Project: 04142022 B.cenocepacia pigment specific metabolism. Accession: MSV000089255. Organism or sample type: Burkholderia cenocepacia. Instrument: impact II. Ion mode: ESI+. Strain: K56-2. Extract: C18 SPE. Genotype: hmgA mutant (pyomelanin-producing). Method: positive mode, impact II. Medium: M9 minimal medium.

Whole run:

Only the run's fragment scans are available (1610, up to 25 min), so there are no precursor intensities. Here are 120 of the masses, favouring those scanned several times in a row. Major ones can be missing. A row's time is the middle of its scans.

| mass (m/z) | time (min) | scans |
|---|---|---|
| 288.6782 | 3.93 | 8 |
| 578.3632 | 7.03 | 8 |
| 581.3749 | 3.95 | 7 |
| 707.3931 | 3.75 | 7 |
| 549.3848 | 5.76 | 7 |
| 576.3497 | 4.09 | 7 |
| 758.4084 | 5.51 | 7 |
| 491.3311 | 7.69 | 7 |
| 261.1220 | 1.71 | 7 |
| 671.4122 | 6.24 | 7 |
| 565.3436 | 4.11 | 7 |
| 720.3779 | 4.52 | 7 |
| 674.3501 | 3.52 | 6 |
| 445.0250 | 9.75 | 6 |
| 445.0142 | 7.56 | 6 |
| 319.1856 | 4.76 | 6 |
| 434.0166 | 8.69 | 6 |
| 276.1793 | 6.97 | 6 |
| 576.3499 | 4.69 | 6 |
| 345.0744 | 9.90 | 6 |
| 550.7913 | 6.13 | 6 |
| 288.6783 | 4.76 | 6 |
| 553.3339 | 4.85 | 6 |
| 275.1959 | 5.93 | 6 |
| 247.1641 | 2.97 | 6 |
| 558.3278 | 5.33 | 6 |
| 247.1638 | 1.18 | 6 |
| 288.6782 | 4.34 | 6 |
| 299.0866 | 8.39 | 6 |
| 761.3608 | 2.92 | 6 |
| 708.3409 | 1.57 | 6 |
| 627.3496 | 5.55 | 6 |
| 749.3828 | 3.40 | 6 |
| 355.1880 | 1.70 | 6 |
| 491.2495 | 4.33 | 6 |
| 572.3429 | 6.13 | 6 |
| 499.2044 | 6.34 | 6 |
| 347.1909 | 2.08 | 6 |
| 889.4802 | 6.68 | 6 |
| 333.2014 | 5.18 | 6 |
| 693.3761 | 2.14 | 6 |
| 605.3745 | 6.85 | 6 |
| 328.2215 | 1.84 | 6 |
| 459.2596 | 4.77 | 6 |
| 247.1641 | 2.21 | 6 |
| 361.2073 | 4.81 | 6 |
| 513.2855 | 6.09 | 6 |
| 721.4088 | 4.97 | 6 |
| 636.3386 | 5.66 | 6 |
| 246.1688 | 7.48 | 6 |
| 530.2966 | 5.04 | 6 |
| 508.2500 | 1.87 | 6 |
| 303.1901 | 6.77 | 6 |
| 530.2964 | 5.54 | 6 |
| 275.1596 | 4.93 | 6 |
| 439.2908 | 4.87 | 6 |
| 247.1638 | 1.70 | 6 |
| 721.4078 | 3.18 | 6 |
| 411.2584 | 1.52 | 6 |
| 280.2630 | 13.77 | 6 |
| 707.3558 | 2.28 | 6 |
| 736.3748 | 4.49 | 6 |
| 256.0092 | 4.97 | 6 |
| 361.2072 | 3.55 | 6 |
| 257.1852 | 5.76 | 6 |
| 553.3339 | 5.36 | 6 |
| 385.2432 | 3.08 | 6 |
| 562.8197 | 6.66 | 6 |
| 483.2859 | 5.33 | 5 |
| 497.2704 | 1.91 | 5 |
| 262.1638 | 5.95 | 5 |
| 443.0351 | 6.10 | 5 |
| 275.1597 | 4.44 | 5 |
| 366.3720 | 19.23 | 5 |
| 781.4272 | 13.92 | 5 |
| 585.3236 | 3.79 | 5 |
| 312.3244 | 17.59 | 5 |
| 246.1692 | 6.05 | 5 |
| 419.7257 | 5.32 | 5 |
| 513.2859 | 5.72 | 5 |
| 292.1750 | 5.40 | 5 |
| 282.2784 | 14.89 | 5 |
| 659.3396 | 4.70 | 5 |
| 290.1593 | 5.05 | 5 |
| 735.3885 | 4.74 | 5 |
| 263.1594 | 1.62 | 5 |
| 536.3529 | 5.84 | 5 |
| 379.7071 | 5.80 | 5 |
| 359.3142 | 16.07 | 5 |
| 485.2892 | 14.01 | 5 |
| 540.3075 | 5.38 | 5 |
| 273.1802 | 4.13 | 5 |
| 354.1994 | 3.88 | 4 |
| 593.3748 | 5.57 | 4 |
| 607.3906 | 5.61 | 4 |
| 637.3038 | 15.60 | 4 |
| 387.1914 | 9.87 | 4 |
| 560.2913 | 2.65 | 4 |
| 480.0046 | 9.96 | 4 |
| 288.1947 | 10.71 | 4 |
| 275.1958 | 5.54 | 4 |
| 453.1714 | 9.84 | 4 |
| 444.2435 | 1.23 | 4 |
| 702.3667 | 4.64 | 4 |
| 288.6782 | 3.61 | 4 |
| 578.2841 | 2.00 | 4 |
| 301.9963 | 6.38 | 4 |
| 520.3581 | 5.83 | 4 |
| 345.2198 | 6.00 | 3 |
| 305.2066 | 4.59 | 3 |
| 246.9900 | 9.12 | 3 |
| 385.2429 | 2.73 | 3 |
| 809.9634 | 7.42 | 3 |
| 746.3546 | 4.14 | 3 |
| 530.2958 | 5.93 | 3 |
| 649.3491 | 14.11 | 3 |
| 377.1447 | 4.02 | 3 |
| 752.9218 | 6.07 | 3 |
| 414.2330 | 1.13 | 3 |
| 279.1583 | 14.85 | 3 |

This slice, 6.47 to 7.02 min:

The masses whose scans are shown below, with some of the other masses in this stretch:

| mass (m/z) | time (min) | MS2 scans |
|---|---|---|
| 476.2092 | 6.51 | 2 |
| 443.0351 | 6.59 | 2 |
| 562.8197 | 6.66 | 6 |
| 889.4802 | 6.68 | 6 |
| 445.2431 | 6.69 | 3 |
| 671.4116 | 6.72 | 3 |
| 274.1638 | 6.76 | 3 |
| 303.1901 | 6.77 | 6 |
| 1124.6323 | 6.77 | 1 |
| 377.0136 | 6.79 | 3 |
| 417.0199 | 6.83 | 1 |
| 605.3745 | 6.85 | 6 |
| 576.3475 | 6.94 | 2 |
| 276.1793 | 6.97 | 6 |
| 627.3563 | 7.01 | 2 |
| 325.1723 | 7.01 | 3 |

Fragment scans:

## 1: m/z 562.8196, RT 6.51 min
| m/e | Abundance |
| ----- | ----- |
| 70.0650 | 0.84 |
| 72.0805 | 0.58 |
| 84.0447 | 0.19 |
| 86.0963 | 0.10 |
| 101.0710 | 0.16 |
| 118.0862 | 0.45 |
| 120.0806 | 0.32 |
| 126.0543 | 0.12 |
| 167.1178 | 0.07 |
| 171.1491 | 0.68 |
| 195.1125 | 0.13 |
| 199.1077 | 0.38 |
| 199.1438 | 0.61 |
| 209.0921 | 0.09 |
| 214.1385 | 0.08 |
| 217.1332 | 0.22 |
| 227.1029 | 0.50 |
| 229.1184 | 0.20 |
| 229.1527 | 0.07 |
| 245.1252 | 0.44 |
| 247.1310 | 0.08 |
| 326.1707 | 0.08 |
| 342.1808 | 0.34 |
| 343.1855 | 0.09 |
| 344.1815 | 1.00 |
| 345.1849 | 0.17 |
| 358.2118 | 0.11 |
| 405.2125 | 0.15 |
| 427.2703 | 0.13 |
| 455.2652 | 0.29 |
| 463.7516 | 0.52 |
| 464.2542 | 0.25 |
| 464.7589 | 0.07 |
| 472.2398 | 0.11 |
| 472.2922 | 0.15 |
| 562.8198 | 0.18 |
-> Low-mass fragments fit 171.1491 C9H19N2O+, 167.1178 C9H15N2O+, 120.0806 C8H10N+, 118.0862 C5H12NO2+, 101.0710 C4H9N2O+, 86.0963 C5H12N+, 84.0447 C4H6NO+, 72.0805 C4H10N+, 70.0650 C4H8N+. Possible markers: 120.0806 (phenylalanine immonium), 84.0447 (glutamate or glutamine fragment), 70.0650 (proline immonium).

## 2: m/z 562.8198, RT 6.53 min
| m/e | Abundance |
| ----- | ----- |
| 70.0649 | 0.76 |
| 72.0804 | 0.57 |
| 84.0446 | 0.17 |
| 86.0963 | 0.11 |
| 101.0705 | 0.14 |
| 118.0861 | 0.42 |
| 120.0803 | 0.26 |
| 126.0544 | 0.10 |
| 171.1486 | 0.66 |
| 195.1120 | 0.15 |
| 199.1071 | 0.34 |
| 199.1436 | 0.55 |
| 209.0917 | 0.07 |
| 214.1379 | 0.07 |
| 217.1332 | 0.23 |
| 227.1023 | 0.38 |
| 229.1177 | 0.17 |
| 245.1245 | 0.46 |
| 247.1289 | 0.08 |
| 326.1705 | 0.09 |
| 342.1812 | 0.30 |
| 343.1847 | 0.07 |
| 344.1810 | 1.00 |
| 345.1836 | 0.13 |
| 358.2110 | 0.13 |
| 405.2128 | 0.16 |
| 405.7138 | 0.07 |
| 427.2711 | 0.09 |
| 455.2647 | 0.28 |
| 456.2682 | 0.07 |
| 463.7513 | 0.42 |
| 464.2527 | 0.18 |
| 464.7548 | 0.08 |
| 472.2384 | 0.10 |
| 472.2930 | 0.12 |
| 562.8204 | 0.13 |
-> Low-mass fragments fit 120.0803 C8H10N+, 118.0861 C5H12NO2+, 101.0705 C4H9N2O+, 86.0963 C5H12N+, 84.0446 C4H6NO+, 72.0804 C4H10N+, 70.0649 C4H8N+. Possible markers: 120.0803 (phenylalanine immonium), 84.0446 (glutamate or glutamine fragment), 70.0649 (proline immonium).

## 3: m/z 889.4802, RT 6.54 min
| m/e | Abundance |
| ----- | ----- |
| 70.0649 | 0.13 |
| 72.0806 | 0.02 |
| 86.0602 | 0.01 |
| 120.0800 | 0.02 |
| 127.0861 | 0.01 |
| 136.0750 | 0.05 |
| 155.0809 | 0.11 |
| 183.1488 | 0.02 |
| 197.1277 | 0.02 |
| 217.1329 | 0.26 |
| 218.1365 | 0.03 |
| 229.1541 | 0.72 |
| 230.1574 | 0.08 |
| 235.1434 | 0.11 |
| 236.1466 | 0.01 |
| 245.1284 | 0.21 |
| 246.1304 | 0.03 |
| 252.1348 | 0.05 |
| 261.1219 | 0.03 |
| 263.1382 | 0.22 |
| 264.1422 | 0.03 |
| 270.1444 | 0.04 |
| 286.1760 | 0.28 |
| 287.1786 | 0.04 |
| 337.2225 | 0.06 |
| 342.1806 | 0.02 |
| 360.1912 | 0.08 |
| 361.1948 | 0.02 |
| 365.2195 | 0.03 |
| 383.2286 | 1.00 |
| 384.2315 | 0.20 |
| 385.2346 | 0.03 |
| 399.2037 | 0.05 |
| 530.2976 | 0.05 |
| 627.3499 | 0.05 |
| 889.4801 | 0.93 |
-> Tentatively CCC(C)C(NC(=O)C1CCCN1C(=O)CNC(=O)C1CCCN1C(=O)C(Cc1ccccc1)NC(=O)C1CCCN1C(=O)C(Cc1ccc(O)cc1)NC(=O)C(N)C(C)C)C(=O)O or a related isomer (C46H64N8O10, [M+H]+). (p = 0.51). Likely class: Carboxylic acids and derivatives.
Ranked candidates for C46H64N8O10 [M+H]+: CCC(C)C(NC(=O)C1CCCN1C(=O)CNC(=O)C1CCCN1C(=O)C(Cc1ccccc1)NC(=O)C1CCCN1C(=O)C(Cc1ccc(O)cc1)NC(=O)C(N)C(C)C)C(=O)O: 0.38; something else: 0.62
Assigned peaks: 70.0649 C4H8N+; 136.0750 C8H10NO+; 155.0809 C7H11N2O2+; 217.1329 C13H17N2O+; 229.1541 C11H21N2O3+; 235.1434 C13H19N2O2+; 245.1284 C14H17N2O2+; 252.1348 C12H18N3O3+; 263.1382 C14H19N2O3+; 889.4801 C46H65N8O10+ (precursor)

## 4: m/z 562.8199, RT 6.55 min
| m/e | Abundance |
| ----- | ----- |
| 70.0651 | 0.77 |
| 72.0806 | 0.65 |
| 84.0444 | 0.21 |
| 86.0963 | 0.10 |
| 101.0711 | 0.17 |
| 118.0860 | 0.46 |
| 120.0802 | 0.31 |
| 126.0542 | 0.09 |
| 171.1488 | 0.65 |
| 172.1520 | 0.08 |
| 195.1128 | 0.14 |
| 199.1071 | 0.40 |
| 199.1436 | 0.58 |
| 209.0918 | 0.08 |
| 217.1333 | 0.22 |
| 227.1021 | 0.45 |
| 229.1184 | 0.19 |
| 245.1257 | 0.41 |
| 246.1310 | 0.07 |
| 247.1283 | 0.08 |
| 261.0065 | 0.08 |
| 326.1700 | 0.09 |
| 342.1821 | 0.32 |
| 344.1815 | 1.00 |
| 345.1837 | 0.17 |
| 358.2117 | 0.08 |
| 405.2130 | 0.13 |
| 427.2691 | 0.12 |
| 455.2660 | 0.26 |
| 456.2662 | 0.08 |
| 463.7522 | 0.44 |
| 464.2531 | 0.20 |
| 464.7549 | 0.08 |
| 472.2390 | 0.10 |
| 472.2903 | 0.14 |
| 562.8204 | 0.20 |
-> Low-mass fragments fit 120.0802 C8H10N+, 118.0860 C5H12NO2+, 101.0711 C4H9N2O+, 86.0963 C5H12N+, 84.0444 C4H6NO+, 72.0806 C4H10N+, 70.0651 C4H8N+. Possible markers: 120.0802 (phenylalanine immonium), 84.0444 (glutamate or glutamine fragment), 70.0651 (proline immonium).

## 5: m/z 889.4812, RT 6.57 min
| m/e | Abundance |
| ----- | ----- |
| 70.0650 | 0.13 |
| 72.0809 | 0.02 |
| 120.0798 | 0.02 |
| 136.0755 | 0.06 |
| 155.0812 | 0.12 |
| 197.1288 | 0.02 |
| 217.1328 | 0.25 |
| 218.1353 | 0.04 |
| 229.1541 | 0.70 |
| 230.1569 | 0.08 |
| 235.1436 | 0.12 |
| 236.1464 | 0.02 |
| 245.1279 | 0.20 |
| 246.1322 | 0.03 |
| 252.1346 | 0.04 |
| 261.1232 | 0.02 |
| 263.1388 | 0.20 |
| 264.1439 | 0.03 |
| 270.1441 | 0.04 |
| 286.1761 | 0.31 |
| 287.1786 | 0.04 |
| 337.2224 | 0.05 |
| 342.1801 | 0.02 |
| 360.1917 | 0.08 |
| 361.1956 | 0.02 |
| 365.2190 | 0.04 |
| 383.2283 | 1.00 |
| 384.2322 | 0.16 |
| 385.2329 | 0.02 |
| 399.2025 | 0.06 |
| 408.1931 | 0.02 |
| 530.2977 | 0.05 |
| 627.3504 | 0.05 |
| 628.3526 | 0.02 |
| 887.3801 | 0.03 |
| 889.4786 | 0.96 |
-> Tentatively CCC(C)C(NC(=O)C1CCCN1C(=O)CNC(=O)C1CCCN1C(=O)C(Cc1ccccc1)NC(=O)C1CCCN1C(=O)C(Cc1ccc(O)cc1)NC(=O)C(N)C(C)C)C(=O)O or a related isomer (C46H64N8O10, [M+H]+). (p = 0.51). Likely class: Carboxylic acids and derivatives.
Ranked candidates for C46H64N8O10 [M+H]+: CCC(C)C(NC(=O)C1CCCN1C(=O)CNC(=O)C1CCCN1C(=O)C(Cc1ccccc1)NC(=O)C1CCCN1C(=O)C(Cc1ccc(O)cc1)NC(=O)C(N)C(C)C)C(=O)O: 0.38; something else: 0.62
Assigned peaks: 70.0650 C4H8N+; 136.0755 C8H10NO+; 155.0812 C7H11N2O2+; 217.1328 C13H17N2O+; 229.1541 C11H21N2O3+; 235.1436 C13H19N2O2+; 245.1279 C14H17N2O2+; 252.1346 C12H18N3O3+; 263.1388 C14H19N2O3+; 889.4786 C46H65N8O10+ (precursor)

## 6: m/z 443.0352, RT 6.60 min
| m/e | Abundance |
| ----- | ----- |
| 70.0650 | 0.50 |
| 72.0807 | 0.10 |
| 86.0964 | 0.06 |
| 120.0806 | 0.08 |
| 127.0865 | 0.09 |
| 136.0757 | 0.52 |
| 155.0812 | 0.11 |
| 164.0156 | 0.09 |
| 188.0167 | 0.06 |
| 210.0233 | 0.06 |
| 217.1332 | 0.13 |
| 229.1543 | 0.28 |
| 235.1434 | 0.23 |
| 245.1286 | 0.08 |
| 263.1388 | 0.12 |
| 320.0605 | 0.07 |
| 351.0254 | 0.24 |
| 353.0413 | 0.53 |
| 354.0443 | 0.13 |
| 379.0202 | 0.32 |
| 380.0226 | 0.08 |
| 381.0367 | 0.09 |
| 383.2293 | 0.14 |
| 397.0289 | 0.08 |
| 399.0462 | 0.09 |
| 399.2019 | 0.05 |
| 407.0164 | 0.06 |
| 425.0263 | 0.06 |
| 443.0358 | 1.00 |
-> Losses from the precursor: H2O to 425.0263, CO2 to 399.0462, CH2O2 + H2O to 379.0202. Low-mass fragments fit 155.0812 C7H11N2O2+, 136.0757 C8H10NO+, 127.0865 C6H11N2O+, 120.0806 C8H10N+, 86.0964 C5H12N+, 72.0807 C4H10N+, 70.0650 C4H8N+. Possible markers: 136.0757 (tyrosine immonium), 70.0650 (proline immonium). Ranked ion formulas (unconfirmed): C18H21BrClN2O4+, score 0.09.

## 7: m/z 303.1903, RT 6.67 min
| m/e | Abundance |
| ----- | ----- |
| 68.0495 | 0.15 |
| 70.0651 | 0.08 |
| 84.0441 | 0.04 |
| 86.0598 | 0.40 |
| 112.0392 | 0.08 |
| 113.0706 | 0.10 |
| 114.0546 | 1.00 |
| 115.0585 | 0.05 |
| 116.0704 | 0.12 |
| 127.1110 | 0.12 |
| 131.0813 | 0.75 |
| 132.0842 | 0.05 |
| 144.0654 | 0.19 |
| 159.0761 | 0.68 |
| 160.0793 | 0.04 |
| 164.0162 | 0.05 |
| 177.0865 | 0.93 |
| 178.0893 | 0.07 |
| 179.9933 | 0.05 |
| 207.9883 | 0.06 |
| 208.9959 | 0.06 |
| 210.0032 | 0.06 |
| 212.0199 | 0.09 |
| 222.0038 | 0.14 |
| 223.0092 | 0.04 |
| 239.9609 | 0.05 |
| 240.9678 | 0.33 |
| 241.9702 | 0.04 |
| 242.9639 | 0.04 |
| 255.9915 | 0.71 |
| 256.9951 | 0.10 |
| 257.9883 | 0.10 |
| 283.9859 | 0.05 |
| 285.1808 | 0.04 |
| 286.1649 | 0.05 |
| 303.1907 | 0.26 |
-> Ion formula probably C14H27N2O5+. (p = 0.80). Likely class: Carboxylic acids and derivatives.
Assigned peaks: 68.0495 C4H6N+; 70.0651 C4H8N+; 84.0441 C4H6NO+; 86.0598 C4H8NO+; 112.0392 C5H6NO2+ (loss of C9H21NO3); 113.0706 C5H9N2O+ (loss of C9H18O4); 114.0546 C5H8NO2+ (loss of C9H19NO3); 116.0704 C5H10NO2+ (loss of C9H17NO3); 127.1110 C8H15O+ (loss of C6H12N2O4); 131.0813 C5H11N2O2+ (loss of C9H16O3); 144.0654 C6H10NO3+ (loss of C8H17NO2); 159.0761 C6H11N2O3+ (loss of C8H16O2); 177.0865 C6H13N2O4+ (loss of C8H14O); 285.1808 C14H25N2O4+ (loss of H2O); 286.1649 C14H24NO5+ (loss of NH3); 303.1907 C14H27N2O5+ (precursor)

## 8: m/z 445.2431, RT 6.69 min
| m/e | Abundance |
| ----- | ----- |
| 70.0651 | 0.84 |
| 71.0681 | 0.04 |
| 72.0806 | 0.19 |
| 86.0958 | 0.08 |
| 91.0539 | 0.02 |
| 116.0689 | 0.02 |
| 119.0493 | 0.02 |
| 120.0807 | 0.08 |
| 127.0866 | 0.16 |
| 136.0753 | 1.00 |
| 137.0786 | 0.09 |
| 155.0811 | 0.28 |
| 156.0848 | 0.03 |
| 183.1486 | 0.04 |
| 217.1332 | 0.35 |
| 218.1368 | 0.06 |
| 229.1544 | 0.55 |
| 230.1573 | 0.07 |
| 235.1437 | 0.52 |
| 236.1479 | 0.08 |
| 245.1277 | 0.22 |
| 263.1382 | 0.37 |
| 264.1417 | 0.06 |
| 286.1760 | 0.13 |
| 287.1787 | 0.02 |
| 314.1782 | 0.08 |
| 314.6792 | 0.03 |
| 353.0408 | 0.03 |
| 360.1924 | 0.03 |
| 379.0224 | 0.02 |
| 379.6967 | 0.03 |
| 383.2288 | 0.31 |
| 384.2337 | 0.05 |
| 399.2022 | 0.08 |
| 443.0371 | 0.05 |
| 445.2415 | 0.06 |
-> Low-mass fragments fit 155.0811 C7H11N2O2+, 136.0753 C8H10NO+, 127.0866 C6H11N2O+, 120.0807 C8H10N+, 86.0958 C5H12N+, 72.0806 C4H10N+, 70.0651 C4H8N+. Possible markers: 136.0753 (tyrosine immonium), 70.0651 (proline immonium). Ranked ion formulas (unconfirmed): C23H33N4O5+, score 0.29.

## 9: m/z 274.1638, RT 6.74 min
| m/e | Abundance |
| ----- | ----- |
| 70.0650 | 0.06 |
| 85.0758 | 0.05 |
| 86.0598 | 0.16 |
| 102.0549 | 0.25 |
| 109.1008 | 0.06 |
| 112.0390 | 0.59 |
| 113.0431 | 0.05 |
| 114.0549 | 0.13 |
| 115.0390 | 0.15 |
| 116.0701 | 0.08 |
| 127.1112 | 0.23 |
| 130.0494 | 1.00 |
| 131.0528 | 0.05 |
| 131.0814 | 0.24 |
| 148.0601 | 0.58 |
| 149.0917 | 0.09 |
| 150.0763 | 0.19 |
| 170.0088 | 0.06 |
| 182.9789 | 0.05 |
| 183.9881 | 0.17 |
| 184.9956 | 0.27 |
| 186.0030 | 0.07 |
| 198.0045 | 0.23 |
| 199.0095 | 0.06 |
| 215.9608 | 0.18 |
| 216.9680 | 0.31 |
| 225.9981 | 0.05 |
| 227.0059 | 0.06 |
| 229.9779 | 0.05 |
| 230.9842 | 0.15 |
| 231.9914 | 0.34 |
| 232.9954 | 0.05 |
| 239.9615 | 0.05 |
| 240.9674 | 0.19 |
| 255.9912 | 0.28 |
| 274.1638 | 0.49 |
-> Ion C13H24NO5+, likely [M+H]+ of C13H23NO5; structure open. This scan alone may not settle the call. (p = 0.90).
Ranked candidates for C13H23NO5 [M+H]+: Glu-C8:0, CCCCCCCC(=O)NC(CCC(=O)O)C(=O)O: 0.30; something else: 0.70
Assigned peaks: 70.0650 C4H8N+; 86.0598 C4H8NO+ (loss of C9H16O4); 102.0549 C4H8NO2+ (loss of C9H16O3); 109.1008 C8H13+ (loss of C5H11NO5); 112.0390 C5H6NO2+ (loss of C8H18O3); 114.0549 C5H8NO2+ (loss of C8H16O3); 115.0390 C5H7O3+ (loss of C8H17NO2); 116.0701 C5H10NO2+ (loss of C8H14O3); 127.1112 C8H15O+ (loss of C5H9NO4); 130.0494 C5H8NO3+ (loss of C8H16O2); 148.0601 C5H10NO4+ (loss of C8H14O); 150.0763 C5H12NO4+ (loss of C8H12O); 274.1638 C13H24NO5+ (precursor)

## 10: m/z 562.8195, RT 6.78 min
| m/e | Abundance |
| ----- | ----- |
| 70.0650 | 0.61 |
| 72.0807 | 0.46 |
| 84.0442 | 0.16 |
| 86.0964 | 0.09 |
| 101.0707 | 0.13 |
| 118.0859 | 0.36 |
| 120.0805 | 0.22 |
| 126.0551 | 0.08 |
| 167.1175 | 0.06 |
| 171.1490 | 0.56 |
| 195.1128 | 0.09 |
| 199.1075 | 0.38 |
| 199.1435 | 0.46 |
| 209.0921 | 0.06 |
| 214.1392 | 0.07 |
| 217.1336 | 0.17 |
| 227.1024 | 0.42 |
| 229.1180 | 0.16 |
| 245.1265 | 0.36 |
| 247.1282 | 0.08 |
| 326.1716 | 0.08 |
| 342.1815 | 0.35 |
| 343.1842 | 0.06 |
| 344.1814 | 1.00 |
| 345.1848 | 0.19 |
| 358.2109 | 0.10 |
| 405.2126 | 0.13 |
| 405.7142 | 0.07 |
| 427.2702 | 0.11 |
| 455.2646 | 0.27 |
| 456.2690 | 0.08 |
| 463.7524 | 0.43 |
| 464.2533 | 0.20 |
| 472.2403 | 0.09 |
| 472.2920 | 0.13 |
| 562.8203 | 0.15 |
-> Low-mass fragments fit 171.1490 C9H19N2O+, 126.0551 C6H8NO2+, 120.0805 C8H10N+, 118.0859 C5H12NO2+, 101.0707 C4H9N2O+, 86.0964 C5H12N+, 84.0442 C4H6NO+, 72.0807 C4H10N+, 70.0650 C4H8N+. Possible markers: 120.0805 (phenylalanine immonium), 84.0442 (glutamate or glutamine fragment), 70.0650 (proline immonium).

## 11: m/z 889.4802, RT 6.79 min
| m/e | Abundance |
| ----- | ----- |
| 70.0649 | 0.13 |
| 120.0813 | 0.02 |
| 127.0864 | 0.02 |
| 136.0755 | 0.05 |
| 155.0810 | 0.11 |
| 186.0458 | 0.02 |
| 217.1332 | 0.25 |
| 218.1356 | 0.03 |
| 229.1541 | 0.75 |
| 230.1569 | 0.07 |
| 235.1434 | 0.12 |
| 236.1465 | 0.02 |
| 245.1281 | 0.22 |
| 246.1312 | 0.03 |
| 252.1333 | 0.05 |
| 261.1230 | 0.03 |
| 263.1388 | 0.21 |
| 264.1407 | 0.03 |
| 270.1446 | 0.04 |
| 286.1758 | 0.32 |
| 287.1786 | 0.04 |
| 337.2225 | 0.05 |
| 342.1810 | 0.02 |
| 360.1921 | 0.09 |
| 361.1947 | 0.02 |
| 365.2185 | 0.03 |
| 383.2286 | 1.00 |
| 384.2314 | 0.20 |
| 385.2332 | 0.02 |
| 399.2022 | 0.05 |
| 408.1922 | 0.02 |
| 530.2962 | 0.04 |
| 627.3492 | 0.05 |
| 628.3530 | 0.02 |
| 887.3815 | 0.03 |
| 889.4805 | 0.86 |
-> Tentatively CCC(C)C(NC(=O)C1CCCN1C(=O)CNC(=O)C1CCCN1C(=O)C(Cc1ccccc1)NC(=O)C1CCCN1C(=O)C(Cc1ccc(O)cc1)NC(=O)C(N)C(C)C)C(=O)O or a related isomer (C46H64N8O10, [M+H]+). (p = 0.51). Likely class: Carboxylic acids and derivatives.
Ranked candidates for C46H64N8O10 [M+H]+: CCC(C)C(NC(=O)C1CCCN1C(=O)CNC(=O)C1CCCN1C(=O)C(Cc1ccccc1)NC(=O)C1CCCN1C(=O)C(Cc1ccc(O)cc1)NC(=O)C(N)C(C)C)C(=O)O: 0.38; something else: 0.62
Assigned peaks: 70.0649 C4H8N+; 136.0755 C8H10NO+; 155.0810 C7H11N2O2+; 217.1332 C13H17N2O+; 229.1541 C11H21N2O3+; 235.1434 C13H19N2O2+; 245.1281 C14H17N2O2+; 252.1333 C12H18N3O3+; 263.1388 C14H19N2O3+; 270.1446 C12H20N3O4+; 286.1758 C13H24N3O4+; 889.4805 C46H65N8O10+ (precursor)

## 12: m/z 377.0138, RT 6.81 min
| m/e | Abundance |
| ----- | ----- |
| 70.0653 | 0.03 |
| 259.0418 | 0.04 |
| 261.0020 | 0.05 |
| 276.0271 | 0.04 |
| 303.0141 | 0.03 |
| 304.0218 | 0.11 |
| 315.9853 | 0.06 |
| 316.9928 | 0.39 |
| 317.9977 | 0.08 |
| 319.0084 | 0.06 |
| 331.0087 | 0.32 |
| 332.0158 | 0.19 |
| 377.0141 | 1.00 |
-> Losses from the precursor: CH2O2 to 331.0087, C2H4O2 to 316.9928. Low-mass fragments fit 70.0653 C4H8N+.

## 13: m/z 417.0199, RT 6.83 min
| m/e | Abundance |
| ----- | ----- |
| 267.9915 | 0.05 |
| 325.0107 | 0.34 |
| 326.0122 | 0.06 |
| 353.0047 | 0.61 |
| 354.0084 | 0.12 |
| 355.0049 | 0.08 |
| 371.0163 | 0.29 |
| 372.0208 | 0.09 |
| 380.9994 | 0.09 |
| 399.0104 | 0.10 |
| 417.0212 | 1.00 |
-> Losses from the precursor: H2O to 399.0104, 2 H2O to 380.9994, CH2O2 to 371.0163, CH2O2 + H2O to 353.0047. Ranked ion formulas (unconfirmed): C14H10FN2O12+, score 0.21.

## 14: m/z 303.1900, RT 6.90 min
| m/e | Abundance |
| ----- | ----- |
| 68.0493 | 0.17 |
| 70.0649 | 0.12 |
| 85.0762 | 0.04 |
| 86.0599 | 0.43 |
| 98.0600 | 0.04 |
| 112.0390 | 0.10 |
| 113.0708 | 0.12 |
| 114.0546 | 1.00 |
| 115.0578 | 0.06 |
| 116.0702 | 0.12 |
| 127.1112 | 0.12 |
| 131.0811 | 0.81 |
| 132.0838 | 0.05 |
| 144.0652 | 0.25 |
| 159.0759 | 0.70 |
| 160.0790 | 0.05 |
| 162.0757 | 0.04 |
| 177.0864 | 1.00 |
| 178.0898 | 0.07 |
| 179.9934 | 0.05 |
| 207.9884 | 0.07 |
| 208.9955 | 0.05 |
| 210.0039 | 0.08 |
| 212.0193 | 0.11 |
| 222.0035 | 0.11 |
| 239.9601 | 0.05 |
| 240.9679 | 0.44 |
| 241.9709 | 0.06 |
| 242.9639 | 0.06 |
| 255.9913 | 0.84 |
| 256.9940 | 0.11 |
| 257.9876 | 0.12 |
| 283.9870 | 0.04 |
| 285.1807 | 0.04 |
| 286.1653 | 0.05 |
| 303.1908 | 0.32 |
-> Ion C14H27N2O5+, likely [M+H]+ of C14H26N2O5; structure open. (p = 0.80). Likely class: Carboxylic acids and derivatives.
Assigned peaks: 68.0493 C4H6N+; 70.0649 C4H8N+; 85.0762 C4H9N2+; 86.0599 C4H8NO+; 98.0600 C5H8NO+; 112.0390 C5H6NO2+ (loss of C9H21NO3); 113.0708 C5H9N2O+ (loss of C9H18O4); 114.0546 C5H8NO2+ (loss of C9H19NO3); 116.0702 C5H10NO2+ (loss of C9H17NO3); 127.1112 C8H15O+ (loss of C6H12N2O4); 131.0811 C5H11N2O2+ (loss of C9H16O3); 144.0652 C6H10NO3+ (loss of C8H17NO2); 159.0759 C6H11N2O3+ (loss of C8H16O2); 162.0757 C6H12NO4+ (loss of C8H15NO); 177.0864 C6H13N2O4+ (loss of C8H14O); 285.1807 C14H25N2O4+ (loss of H2O); 286.1653 C14H24NO5+ (loss of NH3); 303.1908 C14H27N2O5+ (precursor)

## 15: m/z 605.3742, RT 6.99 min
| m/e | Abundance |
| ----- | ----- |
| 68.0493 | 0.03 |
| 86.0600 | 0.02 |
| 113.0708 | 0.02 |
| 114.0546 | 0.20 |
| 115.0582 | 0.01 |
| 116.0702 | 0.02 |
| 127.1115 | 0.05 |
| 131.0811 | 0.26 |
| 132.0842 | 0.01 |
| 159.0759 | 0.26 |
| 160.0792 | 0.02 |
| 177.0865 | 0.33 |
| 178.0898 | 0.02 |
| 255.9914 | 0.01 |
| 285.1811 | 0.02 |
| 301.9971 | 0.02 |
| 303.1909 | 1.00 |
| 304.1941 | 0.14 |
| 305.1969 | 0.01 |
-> Elutes with scan 14, and the two masses fit one molecule, C14H26N2O5, as [M+H]+ there and [2M+H]+ here. That would make the ion C28H53N4O10+.
Assigned peaks: 114.0546 C5H8NO2+; 127.1115 C8H15O+; 131.0811 C5H11N2O2+; 159.0759 C6H11N2O3+; 177.0865 C6H13N2O4+; 303.1909 C14H27N2O5+

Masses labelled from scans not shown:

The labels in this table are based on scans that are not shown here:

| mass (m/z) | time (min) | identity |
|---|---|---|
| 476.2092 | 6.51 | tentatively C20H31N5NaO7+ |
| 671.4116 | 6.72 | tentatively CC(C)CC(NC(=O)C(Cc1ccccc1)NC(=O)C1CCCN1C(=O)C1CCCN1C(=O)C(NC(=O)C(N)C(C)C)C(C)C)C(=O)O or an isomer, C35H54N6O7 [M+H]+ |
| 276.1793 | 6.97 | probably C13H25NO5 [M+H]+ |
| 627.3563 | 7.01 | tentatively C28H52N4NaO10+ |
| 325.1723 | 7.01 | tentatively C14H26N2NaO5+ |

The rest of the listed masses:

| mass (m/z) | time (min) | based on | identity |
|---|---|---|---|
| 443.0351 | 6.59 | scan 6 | unknown |
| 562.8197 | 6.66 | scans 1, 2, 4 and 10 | unknown |
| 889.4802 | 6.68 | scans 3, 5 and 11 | tentatively CCC(C)C(NC(=O)C1CCCN1C(=O)CNC(=O)C1CCCN1C(=O)C(Cc1ccccc1)NC(=O)C1CCCN1C(=O)C(Cc1ccc(O)cc1)NC(=O)C(N)C(C)C)C(=O)O or an isomer, C46H64N8O10 [M+H]+ |
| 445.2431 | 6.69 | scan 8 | unknown |
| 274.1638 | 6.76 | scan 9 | probably C13H23NO5 [M+H]+ |
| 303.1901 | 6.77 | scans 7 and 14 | probably C14H26N2O5 [M+H]+ |
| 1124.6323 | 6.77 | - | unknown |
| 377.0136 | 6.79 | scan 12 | unknown |
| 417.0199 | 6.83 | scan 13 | unknown |
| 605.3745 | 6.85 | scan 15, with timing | probably [2M+H]+ of the molecule that gives 303.1901 (C14H26N2O5) |
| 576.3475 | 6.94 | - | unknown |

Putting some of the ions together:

- At 6.77 min, 2 masses probably come from one molecule, C14H26N2O5: 303.1901 [M+H]+ and 605.3745 [2M+H]+.